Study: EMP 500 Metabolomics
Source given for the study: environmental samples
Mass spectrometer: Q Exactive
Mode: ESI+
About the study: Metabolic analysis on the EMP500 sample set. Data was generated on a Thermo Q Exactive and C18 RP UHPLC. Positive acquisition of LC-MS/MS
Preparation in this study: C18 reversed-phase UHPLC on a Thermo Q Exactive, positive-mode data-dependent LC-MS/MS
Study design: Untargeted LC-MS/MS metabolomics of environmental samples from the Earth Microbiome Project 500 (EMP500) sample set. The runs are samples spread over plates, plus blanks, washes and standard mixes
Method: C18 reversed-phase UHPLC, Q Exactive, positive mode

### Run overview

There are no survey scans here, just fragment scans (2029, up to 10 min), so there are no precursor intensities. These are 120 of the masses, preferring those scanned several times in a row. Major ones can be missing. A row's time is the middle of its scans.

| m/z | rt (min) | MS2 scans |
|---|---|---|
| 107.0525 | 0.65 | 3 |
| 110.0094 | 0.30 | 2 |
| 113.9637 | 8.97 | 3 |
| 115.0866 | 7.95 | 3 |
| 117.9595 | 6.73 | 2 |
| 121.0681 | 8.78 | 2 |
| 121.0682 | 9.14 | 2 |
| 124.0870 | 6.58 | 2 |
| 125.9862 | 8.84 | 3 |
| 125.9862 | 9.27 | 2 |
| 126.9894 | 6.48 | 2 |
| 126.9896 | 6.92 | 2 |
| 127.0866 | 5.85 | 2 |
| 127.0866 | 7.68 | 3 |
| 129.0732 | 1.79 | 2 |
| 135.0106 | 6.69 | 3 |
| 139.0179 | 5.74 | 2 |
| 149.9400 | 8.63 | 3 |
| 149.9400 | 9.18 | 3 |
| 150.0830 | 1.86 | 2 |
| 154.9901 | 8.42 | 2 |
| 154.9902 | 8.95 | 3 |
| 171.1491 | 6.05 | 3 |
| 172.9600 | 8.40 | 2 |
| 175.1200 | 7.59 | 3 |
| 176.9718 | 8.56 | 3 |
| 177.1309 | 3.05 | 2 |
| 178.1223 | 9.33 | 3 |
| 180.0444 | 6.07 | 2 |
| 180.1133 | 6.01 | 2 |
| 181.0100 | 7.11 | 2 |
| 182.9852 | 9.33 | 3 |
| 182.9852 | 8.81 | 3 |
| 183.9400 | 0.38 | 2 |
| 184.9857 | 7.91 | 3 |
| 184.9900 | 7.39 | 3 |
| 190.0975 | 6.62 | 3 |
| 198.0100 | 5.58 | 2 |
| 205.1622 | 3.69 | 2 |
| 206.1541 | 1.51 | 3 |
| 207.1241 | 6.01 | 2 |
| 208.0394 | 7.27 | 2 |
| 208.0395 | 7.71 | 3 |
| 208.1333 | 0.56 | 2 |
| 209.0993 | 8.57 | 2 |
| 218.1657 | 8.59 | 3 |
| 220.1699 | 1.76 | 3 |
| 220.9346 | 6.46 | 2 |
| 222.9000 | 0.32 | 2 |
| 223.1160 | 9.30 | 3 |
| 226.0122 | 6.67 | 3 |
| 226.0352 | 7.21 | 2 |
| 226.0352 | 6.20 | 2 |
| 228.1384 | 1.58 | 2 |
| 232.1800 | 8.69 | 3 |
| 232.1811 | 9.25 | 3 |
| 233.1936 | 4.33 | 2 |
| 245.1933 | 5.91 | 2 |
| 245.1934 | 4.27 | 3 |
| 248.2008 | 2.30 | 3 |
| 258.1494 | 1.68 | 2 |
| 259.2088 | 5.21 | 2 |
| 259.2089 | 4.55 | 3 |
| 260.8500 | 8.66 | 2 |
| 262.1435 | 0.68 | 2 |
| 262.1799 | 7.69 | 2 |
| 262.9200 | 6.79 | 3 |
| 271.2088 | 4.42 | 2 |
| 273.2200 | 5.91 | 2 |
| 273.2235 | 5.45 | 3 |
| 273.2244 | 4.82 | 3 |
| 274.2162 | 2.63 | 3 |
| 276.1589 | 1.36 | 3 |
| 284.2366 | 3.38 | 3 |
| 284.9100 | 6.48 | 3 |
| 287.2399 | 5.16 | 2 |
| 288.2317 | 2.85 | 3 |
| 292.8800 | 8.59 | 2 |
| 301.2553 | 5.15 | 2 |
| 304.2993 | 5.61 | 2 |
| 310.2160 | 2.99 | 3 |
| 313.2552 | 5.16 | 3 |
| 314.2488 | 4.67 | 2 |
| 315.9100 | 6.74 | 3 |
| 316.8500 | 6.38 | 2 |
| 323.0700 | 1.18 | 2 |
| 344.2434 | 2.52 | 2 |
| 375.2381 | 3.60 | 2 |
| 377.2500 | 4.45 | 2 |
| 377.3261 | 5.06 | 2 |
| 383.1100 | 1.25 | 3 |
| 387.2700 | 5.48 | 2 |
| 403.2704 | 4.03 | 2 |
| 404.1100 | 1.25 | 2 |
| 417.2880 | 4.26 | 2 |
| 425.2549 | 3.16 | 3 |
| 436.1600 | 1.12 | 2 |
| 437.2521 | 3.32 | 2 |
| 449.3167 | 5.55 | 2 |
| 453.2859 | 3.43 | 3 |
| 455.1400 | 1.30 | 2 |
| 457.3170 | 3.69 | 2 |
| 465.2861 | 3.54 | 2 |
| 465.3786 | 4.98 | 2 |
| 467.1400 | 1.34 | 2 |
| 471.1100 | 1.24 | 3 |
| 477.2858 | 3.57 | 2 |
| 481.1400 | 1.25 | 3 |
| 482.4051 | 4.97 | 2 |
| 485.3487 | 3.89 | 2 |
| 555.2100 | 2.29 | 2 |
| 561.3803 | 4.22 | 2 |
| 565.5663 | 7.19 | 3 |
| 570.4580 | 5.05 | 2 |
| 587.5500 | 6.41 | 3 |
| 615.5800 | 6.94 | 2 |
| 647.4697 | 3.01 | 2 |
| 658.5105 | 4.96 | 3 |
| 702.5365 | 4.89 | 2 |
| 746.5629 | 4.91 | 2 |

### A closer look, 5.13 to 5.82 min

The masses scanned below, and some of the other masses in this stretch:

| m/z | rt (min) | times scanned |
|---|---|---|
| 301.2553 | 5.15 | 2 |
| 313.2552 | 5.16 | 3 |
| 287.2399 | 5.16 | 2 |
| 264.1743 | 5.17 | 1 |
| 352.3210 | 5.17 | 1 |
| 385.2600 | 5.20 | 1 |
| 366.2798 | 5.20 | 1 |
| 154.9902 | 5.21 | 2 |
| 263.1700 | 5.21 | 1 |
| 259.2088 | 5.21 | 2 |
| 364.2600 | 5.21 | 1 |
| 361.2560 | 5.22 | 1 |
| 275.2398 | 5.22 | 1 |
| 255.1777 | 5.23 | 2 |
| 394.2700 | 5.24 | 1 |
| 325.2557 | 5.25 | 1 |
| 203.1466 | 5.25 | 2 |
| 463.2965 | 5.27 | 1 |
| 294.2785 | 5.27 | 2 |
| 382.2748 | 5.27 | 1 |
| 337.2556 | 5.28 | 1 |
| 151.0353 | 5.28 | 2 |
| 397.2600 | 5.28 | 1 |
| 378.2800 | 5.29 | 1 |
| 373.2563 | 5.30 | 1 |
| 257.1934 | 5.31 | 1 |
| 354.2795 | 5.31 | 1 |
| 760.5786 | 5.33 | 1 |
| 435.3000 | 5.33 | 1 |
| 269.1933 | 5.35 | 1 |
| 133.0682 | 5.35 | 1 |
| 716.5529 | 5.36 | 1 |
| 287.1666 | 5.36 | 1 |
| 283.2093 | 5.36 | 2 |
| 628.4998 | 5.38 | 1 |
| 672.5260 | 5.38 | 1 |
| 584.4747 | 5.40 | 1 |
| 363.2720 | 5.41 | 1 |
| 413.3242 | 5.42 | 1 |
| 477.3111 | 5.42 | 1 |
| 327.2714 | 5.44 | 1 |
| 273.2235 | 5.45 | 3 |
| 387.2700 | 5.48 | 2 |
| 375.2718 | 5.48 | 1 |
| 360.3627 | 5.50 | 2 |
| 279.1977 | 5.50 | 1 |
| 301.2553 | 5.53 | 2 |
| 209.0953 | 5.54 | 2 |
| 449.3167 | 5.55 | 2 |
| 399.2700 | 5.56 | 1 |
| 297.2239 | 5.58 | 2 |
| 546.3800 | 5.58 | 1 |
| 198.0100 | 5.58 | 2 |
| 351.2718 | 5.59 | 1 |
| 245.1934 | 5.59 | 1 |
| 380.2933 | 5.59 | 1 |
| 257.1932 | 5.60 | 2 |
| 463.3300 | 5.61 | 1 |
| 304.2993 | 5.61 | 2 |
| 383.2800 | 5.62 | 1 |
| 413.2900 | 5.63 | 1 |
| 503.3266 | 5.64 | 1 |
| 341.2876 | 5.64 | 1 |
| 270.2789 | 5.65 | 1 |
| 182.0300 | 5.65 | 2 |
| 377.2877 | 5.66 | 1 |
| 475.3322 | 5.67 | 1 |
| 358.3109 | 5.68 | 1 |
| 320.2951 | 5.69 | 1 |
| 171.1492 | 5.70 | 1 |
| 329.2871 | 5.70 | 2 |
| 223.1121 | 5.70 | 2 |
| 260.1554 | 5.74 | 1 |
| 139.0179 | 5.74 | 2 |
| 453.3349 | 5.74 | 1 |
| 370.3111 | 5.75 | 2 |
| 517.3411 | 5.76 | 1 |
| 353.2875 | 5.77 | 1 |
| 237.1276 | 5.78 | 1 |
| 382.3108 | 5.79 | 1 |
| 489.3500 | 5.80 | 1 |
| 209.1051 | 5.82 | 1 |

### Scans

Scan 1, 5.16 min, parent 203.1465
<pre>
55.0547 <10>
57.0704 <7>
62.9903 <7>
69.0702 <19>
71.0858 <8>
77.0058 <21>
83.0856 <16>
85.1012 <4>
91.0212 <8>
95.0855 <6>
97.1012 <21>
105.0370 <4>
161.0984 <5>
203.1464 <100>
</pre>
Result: C11H23OS+; most likely C11H22OS as [M+H]+. No structure assigned.
Fragment ions:
  203.1464 precursor
  105.0370 C4H9OS+ (C7H14 lost)
  97.1012 C7H13+
  95.0855 C7H11+
  91.0212 C3H7OS+
  85.1012 C6H13+
  83.0856 C6H11+
  77.0058 C2H5OS+
  71.0858 C5H11+
  69.0702 C5H9+
  62.9903 CH3OS+
  57.0704 C4H9+
  55.0547 C4H7+

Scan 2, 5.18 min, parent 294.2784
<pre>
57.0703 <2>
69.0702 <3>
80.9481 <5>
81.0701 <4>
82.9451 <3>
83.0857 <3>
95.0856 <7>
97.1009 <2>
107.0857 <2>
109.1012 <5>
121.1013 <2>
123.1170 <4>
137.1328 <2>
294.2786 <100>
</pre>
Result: Ion formula probably C19H36NO+. Another ion of the same compound would help confirm this.
Fragment ions:
  294.2786 precursor
  137.1328 C10H17+
  123.1170 C9H15+
  121.1013 C9H13+
  109.1012 C8H13+
  107.0857 C8H11+
  97.1009 C7H13+
  95.0856 C7H11+
  83.0857 C6H11+
  81.0701 C6H9+
  69.0702 C5H9+
  57.0703 C4H9+

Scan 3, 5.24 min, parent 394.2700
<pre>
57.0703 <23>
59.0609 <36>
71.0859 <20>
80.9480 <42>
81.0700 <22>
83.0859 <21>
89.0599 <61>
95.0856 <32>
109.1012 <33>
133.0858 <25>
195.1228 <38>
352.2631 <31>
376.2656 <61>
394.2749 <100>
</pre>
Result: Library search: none. No formula scored well. Small ions: 109.1012 C8H13+, 95.0856 C7H11+, 89.0599 C4H9O2+, 83.0859 C6H11+, 81.0700 C6H9+, 71.0859 C5H11+, 59.0609 C2H7N2+, 57.0703 C4H9+.

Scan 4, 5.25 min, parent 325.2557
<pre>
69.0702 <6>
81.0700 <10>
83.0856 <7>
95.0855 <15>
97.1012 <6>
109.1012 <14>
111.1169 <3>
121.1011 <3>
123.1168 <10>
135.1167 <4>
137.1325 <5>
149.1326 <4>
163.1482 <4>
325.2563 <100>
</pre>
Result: Ion formula probably C20H37OS+.
Fragment ions:
  325.2563 precursor
  163.1482 C12H19+
  149.1326 C11H17+
  137.1325 C10H17+
  135.1167 C10H15+
  123.1168 C9H15+
  121.1011 C9H13+
  111.1169 C8H15+
  109.1012 C8H13+
  97.1012 C7H13+
  95.0855 C7H11+
  83.0856 C6H11+
  81.0700 C6H9+
  69.0702 C5H9+

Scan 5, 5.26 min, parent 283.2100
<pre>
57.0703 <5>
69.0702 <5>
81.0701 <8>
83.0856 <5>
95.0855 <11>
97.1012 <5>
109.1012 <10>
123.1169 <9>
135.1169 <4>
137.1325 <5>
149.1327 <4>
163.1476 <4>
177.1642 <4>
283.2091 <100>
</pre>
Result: Ion formula probably C17H31OS+.
Fragment ions:
  283.2091 precursor
  177.1642 C13H21+
  163.1476 C12H19+
  149.1327 C11H17+
  137.1325 C10H17+
  135.1169 C10H15+
  123.1169 C9H15+
  109.1012 C8H13+
  97.1012 C7H13+
  95.0855 C7H11+
  83.0856 C6H11+
  81.0701 C6H9+
  69.0702 C5H9+
  57.0703 C4H9+

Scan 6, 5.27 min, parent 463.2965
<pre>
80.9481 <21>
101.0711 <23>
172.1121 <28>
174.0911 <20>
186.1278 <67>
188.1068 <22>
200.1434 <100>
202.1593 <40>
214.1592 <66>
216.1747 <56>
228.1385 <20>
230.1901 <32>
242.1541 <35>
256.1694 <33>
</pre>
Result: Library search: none. Tentative formulas, best first: C29H39N2O3+ 0.14. Small ions: 172.1121 C12H14N+, 101.0711 C4H9N2O+.

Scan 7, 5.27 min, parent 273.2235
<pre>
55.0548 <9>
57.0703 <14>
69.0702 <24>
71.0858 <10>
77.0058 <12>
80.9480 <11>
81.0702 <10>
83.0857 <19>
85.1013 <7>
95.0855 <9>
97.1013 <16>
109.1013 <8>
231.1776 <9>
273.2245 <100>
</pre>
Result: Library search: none. Tentative formulas, best first: C16H33OS+ 0.26. Mass differences fit C3H6 to 231.1776. Small ions: 97.1013 C7H13+, 85.1013 C6H13+, 83.0857 C6H11+, 81.0702 C6H9+, 71.0858 C5H11+, 69.0702 C5H9+, 57.0703 C4H9+, 55.0548 C4H7+.

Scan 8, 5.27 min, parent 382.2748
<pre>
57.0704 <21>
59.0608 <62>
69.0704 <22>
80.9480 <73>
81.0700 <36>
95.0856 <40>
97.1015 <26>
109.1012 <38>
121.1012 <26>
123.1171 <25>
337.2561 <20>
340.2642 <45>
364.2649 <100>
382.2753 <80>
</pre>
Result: Ion formula C25H36NO2+; adduct and structure open.
Fragment ions:
  382.2753 precursor
  364.2649 C25H34NO+ (H2O lost)
  340.2642 C23H34NO+ (C2H2O lost)
  123.1171 C9H15+
  121.1012 C9H13+
  109.1012 C8H13+
  97.1015 C7H13+
  95.0856 C7H11+
  81.0700 C6H9+
  69.0704 C5H9+
  57.0704 C4H9+

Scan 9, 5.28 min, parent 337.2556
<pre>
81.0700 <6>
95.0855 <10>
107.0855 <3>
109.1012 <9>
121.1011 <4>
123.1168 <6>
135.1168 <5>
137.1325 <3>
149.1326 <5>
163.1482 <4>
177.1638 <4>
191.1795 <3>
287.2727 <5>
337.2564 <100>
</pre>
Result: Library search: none. Tentative formulas, best first: C21H37OS+ 0.77. Under C21H37OS+: assigned product ions: 287.2727 C21H35+, 191.1795 C14H23+, 177.1638 C13H21+, 163.1482 C12H19+, 149.1326 C11H17+, 137.1325 C10H17+, 135.1168 C10H15+, 123.1168 C9H15+, 121.1011 C9H13+, 109.1012 C8H13+, 107.0855 C8H11+, 95.0855 C7H11+, 81.0700 C6H9+.

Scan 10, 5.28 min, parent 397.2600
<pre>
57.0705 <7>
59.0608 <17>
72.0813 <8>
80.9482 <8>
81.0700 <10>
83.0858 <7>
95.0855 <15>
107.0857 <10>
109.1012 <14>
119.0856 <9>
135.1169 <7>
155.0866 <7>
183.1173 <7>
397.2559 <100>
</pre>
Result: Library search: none. Tentative formulas, best first: C23H33N4O2+ 0.27. Small ions: 155.0866 C12H11+, 135.1169 C10H15+, 119.0856 C9H11+, 109.1012 C8H13+, 107.0857 C8H11+, 95.0855 C7H11+, 83.0858 C6H11+, 81.0700 C6H9+, 72.0813 C4H10N+, 59.0608 C2H7N2+, 57.0705 C4H9+.

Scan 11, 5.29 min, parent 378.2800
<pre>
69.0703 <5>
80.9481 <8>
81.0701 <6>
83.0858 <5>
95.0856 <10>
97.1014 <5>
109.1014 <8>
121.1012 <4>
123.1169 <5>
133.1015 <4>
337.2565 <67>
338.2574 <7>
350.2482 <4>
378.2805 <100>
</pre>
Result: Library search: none. No formula scored well. Small ions: 133.1015 C10H13+, 123.1169 C9H15+, 121.1012 C9H13+, 109.1014 C8H13+, 97.1014 C7H13+, 95.0856 C7H11+, 83.0858 C6H11+, 81.0701 C6H9+, 69.0703 C5H9+.

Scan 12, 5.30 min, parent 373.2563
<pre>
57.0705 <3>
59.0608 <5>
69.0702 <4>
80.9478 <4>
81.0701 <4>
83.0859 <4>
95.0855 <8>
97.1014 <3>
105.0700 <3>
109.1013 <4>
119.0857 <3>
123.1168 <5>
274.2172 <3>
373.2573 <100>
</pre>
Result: Ion formula probably C20H37O6+. This scan alone may not settle the call.
Fragment ions:
  373.2573 precursor
  123.1168 C9H15+
  119.0857 C9H11+
  109.1013 C8H13+
  105.0700 C8H9+
  97.1014 C7H13+
  95.0855 C7H11+
  83.0859 C6H11+
  81.0701 C6H9+
  69.0702 C5H9+
  57.0705 C4H9+

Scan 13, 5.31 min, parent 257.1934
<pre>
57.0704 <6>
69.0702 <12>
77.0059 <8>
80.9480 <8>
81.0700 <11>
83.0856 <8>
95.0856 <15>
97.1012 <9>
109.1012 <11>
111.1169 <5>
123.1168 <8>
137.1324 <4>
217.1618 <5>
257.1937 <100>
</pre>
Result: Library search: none. No formula scored well. Small ions: 137.1324 C10H17+, 123.1168 C9H15+, 111.1169 C8H15+, 109.1012 C8H13+, 97.1012 C7H13+, 95.0856 C7H11+, 83.0856 C6H11+, 81.0700 C6H9+, 69.0702 C5H9+, 57.0704 C4H9+.

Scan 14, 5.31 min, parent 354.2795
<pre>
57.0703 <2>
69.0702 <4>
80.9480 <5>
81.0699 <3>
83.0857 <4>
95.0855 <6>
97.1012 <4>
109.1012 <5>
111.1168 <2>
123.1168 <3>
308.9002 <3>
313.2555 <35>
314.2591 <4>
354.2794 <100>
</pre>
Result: Ion formula probably C24H36NO+.

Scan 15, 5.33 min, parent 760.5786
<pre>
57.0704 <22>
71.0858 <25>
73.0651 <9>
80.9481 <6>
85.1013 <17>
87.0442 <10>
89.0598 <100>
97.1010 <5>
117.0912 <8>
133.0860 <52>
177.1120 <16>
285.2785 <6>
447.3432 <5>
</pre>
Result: [M+NH4]+ of C38H78O13; a weak lead is CCCCCCCCCCCCCCOCCOCCOCCOCCOCCOCCOCCOCCOCCOCCOCCOCCO or something close to it. Class: Organooxygen compounds.
Fragment ions:
  285.2785 C18H37O2+
  177.1120 C8H17O4+
  133.0860 C6H13O3+
  117.0912 C6H13O2+
  97.1010 C7H13+
  89.0598 C4H9O2+
  87.0442 C4H7O2+
  85.1013 C6H13+
  73.0651 C4H9O+
  71.0858 C5H11+
  57.0704 C4H9+

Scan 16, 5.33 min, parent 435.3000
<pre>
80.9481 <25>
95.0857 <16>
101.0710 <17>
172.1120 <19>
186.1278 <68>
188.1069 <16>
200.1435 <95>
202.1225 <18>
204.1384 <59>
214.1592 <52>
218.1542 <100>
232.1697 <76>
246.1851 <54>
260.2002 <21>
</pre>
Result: Ion formula probably C28H39N2O2+.
Fragment ions:
  260.2002 C17H26NO+
  246.1851 C16H24NO+
  232.1697 C15H22NO+
  218.1542 C14H20NO+
  214.1592 C15H20N+
  204.1384 C13H18NO+
  202.1225 C13H16NO+
  200.1435 C14H18N+
  188.1069 C12H14NO+
  186.1278 C13H16N+
  172.1120 C12H14N+
  101.0710 C4H9N2O+
  95.0857 C7H11+

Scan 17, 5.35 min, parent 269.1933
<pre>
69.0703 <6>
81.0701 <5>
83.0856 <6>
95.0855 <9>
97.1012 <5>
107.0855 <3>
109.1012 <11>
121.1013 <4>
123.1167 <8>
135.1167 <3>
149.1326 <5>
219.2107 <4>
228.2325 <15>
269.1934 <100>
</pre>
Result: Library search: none. No formula scored well. Small ions: 149.1326 C11H17+, 135.1167 C10H15+, 123.1167 C9H15+, 121.1013 C9H13+, 109.1012 C8H13+, 107.0855 C8H11+, 97.1012 C7H13+, 95.0855 C7H11+, 83.0856 C6H11+, 81.0701 C6H9+, 69.0703 C5H9+.

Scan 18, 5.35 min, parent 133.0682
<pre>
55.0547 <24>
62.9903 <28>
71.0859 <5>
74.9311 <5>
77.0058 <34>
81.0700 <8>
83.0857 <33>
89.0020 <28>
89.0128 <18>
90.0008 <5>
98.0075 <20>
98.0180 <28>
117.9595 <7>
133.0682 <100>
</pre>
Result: C6H13OS+; most likely C6H12OS as [M+H]+. No structure assigned. This scan alone may not settle the call.
Fragment ions:
  133.0682 precursor
  83.0857 C6H11+ (H2OS lost)
  81.0700 C6H9+
  77.0058 C2H5OS+ (C4H8 lost)
  71.0859 C5H11+ (CH2OS lost)
  62.9903 CH3OS+ (C5H10 lost)
  55.0547 C4H7+ (C2H6OS lost)
Candidates for C6H12OS [M+H]+, with the chance of each:
  1-sulfinylhexane, CCCCCC=S=O 0.21
  other 0.79

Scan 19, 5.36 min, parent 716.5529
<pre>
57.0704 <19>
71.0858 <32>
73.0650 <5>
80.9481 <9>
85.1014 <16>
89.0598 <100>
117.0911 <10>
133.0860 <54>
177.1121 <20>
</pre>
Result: [M+NH4]+ of C36H74O12; a weak lead is CCCCCCCCCCCCCCOCCOCCOCCOCCOCCOCCOCCOCCOCCOCCOCCO or something close to it. Class: Organooxygen compounds.
Fragment ions:
  177.1121 C8H17O4+
  133.0860 C6H13O3+
  117.0911 C6H13O2+
  89.0598 C4H9O2+
  85.1014 C6H13+
  73.0650 C4H9O+
  71.0858 C5H11+
  57.0704 C4H9+

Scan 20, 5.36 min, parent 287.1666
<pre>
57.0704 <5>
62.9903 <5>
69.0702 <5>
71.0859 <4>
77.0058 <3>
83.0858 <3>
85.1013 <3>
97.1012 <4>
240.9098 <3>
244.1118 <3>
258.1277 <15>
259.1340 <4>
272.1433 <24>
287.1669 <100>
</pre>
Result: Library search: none. Tentative formulas, best first: C15H27O3S+ 0.09. Small ions: 97.1012 C7H13+, 85.1013 C6H13+, 83.0858 C6H11+, 71.0859 C5H11+, 69.0702 C5H9+, 57.0704 C4H9+.

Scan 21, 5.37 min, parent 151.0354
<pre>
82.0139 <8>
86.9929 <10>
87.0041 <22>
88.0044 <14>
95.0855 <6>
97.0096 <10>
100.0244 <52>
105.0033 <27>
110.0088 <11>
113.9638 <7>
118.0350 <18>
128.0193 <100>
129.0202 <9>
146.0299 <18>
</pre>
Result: Likely magnesium adduct ion: MgC5H7N2O2+.

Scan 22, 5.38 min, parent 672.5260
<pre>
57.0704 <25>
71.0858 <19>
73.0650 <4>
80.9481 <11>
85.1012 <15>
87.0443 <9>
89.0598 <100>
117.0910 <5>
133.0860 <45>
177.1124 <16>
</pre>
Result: [M+NH4]+ of C34H70O11; a weak lead is CCCCCCCCCCCCCCOCCOCCOCCOCCOCCOCCOCCOCCOCCOCCO or something close to it. Class: Organooxygen compounds.
Fragment ions:
  177.1124 C8H17O4+
  133.0860 C6H13O3+
  117.0910 C6H13O2+
  89.0598 C4H9O2+
  87.0443 C4H7O2+
  85.1012 C6H13+
  73.0650 C4H9O+
  71.0858 C5H11+
  57.0704 C4H9+

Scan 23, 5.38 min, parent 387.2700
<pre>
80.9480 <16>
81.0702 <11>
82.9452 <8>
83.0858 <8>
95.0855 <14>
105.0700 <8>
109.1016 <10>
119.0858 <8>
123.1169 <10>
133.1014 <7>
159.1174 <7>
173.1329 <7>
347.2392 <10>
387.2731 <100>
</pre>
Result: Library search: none. No formula scored well. Small ions: 173.1329 C13H17+, 159.1174 C12H15+, 133.1014 C10H13+, 123.1169 C9H15+, 119.0858 C9H11+, 109.1016 C8H13+, 105.0700 C8H9+, 95.0855 C7H11+, 83.0858 C6H11+, 81.0702 C6H9+.

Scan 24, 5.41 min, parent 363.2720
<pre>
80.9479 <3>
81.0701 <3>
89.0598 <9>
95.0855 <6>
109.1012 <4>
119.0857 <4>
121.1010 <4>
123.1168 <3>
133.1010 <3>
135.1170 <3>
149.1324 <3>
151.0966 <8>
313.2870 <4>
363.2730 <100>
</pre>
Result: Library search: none. Tentative formulas, best first: C19H39O6+ 0.23. Small ions: 149.1324 C11H17+, 135.1170 C10H15+, 133.1010 C10H13+, 123.1168 C9H15+, 121.1010 C9H13+, 119.0857 C9H11+, 109.1012 C8H13+, 95.0855 C7H11+, 89.0598 C4H9O2+, 81.0701 C6H9+.

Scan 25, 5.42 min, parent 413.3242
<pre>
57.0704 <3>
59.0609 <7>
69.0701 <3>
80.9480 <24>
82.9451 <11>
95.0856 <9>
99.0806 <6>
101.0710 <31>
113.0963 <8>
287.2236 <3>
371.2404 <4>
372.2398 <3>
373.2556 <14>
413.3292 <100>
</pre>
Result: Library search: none. No formula scored well. Small ions: 101.0710 C4H9N2O+, 95.0856 C7H11+, 69.0701 C5H9+, 59.0609 C2H7N2+, 57.0704 C4H9+.

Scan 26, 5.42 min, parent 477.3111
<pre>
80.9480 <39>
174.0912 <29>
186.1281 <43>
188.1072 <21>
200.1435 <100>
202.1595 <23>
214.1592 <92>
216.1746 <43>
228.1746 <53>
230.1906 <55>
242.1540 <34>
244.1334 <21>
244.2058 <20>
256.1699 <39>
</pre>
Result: Ion formula probably C30H41N2O3+.
Fragment ions:
  256.1699 C17H22NO+
  244.2058 C17H26N+
  244.1334 C15H18NO2+
  242.1540 C16H20NO+
  230.1906 C16H24N+
  228.1746 C16H22N+
  216.1746 C15H22N+
  214.1592 C15H20N+
  202.1595 C14H20N+
  200.1435 C14H18N+
  188.1072 C12H14NO+
  186.1281 C13H16N+
  174.0912 C11H12NO+

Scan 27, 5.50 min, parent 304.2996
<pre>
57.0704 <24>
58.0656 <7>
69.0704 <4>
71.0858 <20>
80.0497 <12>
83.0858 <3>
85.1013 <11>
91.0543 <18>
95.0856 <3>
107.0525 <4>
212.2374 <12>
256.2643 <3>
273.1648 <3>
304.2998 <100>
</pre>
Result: Ion formula C21H38N+; adduct and structure open.
Fragment ions:
  304.2998 precursor
  212.2374 C14H30N+ (C7H8 lost)
  95.0856 C7H11+
  91.0543 C7H7+
  85.1013 C6H13+
  83.0858 C6H11+
  80.0497 C5H6N+
  71.0858 C5H11+
  69.0704 C5H9+
  58.0656 C3H8N+
  57.0704 C4H9+

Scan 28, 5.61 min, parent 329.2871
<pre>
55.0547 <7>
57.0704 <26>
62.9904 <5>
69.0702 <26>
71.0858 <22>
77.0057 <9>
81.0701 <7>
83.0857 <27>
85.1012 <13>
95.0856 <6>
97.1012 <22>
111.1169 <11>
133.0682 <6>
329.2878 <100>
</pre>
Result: Formula only (level 4): ion C20H41OS+; adduct uncertain.
Fragment ions:
  329.2878 precursor
  133.0682 C6H13OS+
  111.1169 C8H15+
  97.1012 C7H13+
  95.0856 C7H11+
  85.1012 C6H13+
  83.0857 C6H11+
  81.0701 C6H9+
  77.0057 C2H5OS+
  71.0858 C5H11+
  69.0702 C5H9+
  62.9904 CH3OS+
  57.0704 C4H9+
  55.0547 C4H7+

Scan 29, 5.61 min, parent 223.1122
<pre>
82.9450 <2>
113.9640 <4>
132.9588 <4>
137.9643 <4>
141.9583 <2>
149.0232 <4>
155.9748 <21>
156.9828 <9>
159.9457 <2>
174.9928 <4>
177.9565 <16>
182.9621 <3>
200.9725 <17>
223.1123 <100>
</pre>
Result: Ion formula probably C11H20NaOS+. Another ion of the same compound would help confirm this.

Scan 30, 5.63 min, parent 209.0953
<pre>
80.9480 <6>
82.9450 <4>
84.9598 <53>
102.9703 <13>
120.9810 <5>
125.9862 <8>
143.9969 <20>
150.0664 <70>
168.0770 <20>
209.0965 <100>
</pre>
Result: Likely calcium adduct ion: CaC9H17N2O+.

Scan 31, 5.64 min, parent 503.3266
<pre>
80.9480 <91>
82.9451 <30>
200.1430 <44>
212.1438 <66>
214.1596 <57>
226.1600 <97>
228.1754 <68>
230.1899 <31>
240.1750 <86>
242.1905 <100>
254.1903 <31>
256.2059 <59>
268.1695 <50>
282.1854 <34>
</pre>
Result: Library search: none. No formula scored well.

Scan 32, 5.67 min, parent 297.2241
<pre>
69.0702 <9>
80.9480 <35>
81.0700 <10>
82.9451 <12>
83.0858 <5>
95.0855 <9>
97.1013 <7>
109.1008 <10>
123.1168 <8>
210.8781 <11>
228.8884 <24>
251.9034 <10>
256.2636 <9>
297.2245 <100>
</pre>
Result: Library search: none. No formula scored well. Small ions: 123.1168 C9H15+, 109.1008 C8H13+, 97.1013 C7H13+, 95.0855 C7H11+, 83.0858 C6H11+, 81.0700 C6H9+, 69.0702 C5H9+.

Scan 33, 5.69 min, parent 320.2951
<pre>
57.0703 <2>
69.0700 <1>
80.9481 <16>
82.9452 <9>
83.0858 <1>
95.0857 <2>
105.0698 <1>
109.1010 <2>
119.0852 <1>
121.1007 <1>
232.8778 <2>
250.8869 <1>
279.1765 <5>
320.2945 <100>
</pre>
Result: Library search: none. No formula scored well. Small ions: 121.1007 C9H13+, 119.0852 C9H11+, 109.1010 C8H13+, 105.0698 C8H9+, 95.0857 C7H11+, 83.0858 C6H11+, 69.0700 C5H9+, 57.0703 C4H9+.

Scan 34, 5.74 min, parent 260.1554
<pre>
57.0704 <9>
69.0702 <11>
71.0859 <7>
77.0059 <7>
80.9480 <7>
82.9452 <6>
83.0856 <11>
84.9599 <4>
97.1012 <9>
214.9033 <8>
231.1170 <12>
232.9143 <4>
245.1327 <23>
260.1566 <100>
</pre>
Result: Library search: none. No formula scored well. Small ions: 57.0704 C4H9+.

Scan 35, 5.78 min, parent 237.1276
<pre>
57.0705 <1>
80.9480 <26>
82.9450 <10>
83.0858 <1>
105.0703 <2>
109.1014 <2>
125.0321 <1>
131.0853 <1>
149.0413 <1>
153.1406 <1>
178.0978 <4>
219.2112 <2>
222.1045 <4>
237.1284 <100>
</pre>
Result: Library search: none. No formula scored well. Small ions: 105.0703 C8H9+.

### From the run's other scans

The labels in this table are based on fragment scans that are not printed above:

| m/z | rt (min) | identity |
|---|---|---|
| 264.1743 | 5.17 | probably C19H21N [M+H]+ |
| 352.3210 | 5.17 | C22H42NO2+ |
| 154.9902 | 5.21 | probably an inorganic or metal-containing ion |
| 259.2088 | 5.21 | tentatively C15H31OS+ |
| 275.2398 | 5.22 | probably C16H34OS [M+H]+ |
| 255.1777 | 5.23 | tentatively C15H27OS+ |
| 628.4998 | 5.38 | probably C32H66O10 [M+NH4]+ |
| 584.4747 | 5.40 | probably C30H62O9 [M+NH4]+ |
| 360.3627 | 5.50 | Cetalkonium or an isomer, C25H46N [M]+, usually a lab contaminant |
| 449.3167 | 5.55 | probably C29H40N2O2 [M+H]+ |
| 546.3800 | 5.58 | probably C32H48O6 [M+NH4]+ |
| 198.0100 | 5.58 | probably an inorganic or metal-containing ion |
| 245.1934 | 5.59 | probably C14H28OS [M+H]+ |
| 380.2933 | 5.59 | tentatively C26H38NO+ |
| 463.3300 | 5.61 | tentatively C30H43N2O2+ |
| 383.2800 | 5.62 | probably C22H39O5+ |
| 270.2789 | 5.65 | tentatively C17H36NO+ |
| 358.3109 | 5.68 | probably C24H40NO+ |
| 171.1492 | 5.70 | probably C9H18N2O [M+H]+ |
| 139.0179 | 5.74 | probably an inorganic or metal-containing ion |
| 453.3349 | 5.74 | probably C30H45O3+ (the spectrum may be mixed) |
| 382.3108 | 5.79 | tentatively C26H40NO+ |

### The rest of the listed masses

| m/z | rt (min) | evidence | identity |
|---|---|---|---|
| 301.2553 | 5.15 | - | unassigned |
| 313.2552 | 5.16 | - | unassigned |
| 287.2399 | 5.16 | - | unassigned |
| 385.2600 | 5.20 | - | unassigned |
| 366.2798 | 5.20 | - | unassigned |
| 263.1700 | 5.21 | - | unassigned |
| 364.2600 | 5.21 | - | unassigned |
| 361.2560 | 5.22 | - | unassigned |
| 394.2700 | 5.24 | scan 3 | unassigned |
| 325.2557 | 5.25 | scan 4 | tentatively C20H37OS+ |
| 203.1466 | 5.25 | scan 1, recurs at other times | probably C11H22OS [M+H]+ (perhaps background, or a peak's tail) |
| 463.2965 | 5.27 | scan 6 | unassigned |
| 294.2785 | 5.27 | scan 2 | tentatively C19H36NO+ |
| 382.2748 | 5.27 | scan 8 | C25H36NO2+ |
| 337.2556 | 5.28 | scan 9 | unassigned |
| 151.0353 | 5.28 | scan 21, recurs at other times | probably a magnesium adduct ion (perhaps background, or a peak's tail) |
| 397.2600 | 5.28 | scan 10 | unassigned |
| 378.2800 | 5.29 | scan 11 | unassigned |
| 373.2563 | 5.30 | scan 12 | tentatively C20H37O6+ |
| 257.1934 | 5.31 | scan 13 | unassigned |
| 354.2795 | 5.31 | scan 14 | tentatively C24H36NO+ |
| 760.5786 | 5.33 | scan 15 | tentatively CCCCCCCCCCCCCCOCCOCCOCCOCCOCCOCCOCCOCCOCCOCCOCCOCCO or an isomer, C38H78O13 [M+NH4]+, usually a lab contaminant |
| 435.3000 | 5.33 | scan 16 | tentatively C28H39N2O2+ |
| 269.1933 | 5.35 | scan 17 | unassigned |
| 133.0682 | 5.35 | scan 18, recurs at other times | probably C6H12OS [M+H]+ (perhaps background, or a peak's tail) |
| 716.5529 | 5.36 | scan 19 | tentatively CCCCCCCCCCCCCCOCCOCCOCCOCCOCCOCCOCCOCCOCCOCCOCCO or an isomer, C36H74O12 [M+NH4]+, usually a lab contaminant |
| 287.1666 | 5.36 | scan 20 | unassigned |
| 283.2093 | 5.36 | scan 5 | tentatively C17H31OS+ |
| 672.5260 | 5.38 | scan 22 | tentatively CCCCCCCCCCCCCCOCCOCCOCCOCCOCCOCCOCCOCCOCCOCCO or an isomer, C34H70O11 [M+NH4]+, usually a lab contaminant |
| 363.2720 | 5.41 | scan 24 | unassigned |
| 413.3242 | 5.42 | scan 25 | unassigned |
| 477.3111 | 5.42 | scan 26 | tentatively C30H41N2O3+ |
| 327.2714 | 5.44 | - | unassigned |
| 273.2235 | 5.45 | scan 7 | unassigned |
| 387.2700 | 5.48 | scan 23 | unassigned |
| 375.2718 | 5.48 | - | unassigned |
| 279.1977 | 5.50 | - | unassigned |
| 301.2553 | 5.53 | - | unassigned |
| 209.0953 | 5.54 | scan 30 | probably a calcium adduct ion |
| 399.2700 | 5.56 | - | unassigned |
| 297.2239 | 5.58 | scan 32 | unassigned |
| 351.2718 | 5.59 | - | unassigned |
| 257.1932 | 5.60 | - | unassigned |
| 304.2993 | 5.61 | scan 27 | C21H38N+ |
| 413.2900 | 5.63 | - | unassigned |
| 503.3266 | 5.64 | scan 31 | unassigned |
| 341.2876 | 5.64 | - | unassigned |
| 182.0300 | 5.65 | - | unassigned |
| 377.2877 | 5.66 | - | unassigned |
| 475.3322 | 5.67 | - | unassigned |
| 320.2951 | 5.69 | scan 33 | unassigned |
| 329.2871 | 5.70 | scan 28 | C20H41OS+ |
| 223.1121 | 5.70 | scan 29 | tentatively C11H20NaOS+ |
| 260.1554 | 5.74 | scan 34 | unassigned |
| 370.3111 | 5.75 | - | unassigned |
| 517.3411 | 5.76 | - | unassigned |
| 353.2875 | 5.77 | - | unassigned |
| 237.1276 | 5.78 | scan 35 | unassigned |
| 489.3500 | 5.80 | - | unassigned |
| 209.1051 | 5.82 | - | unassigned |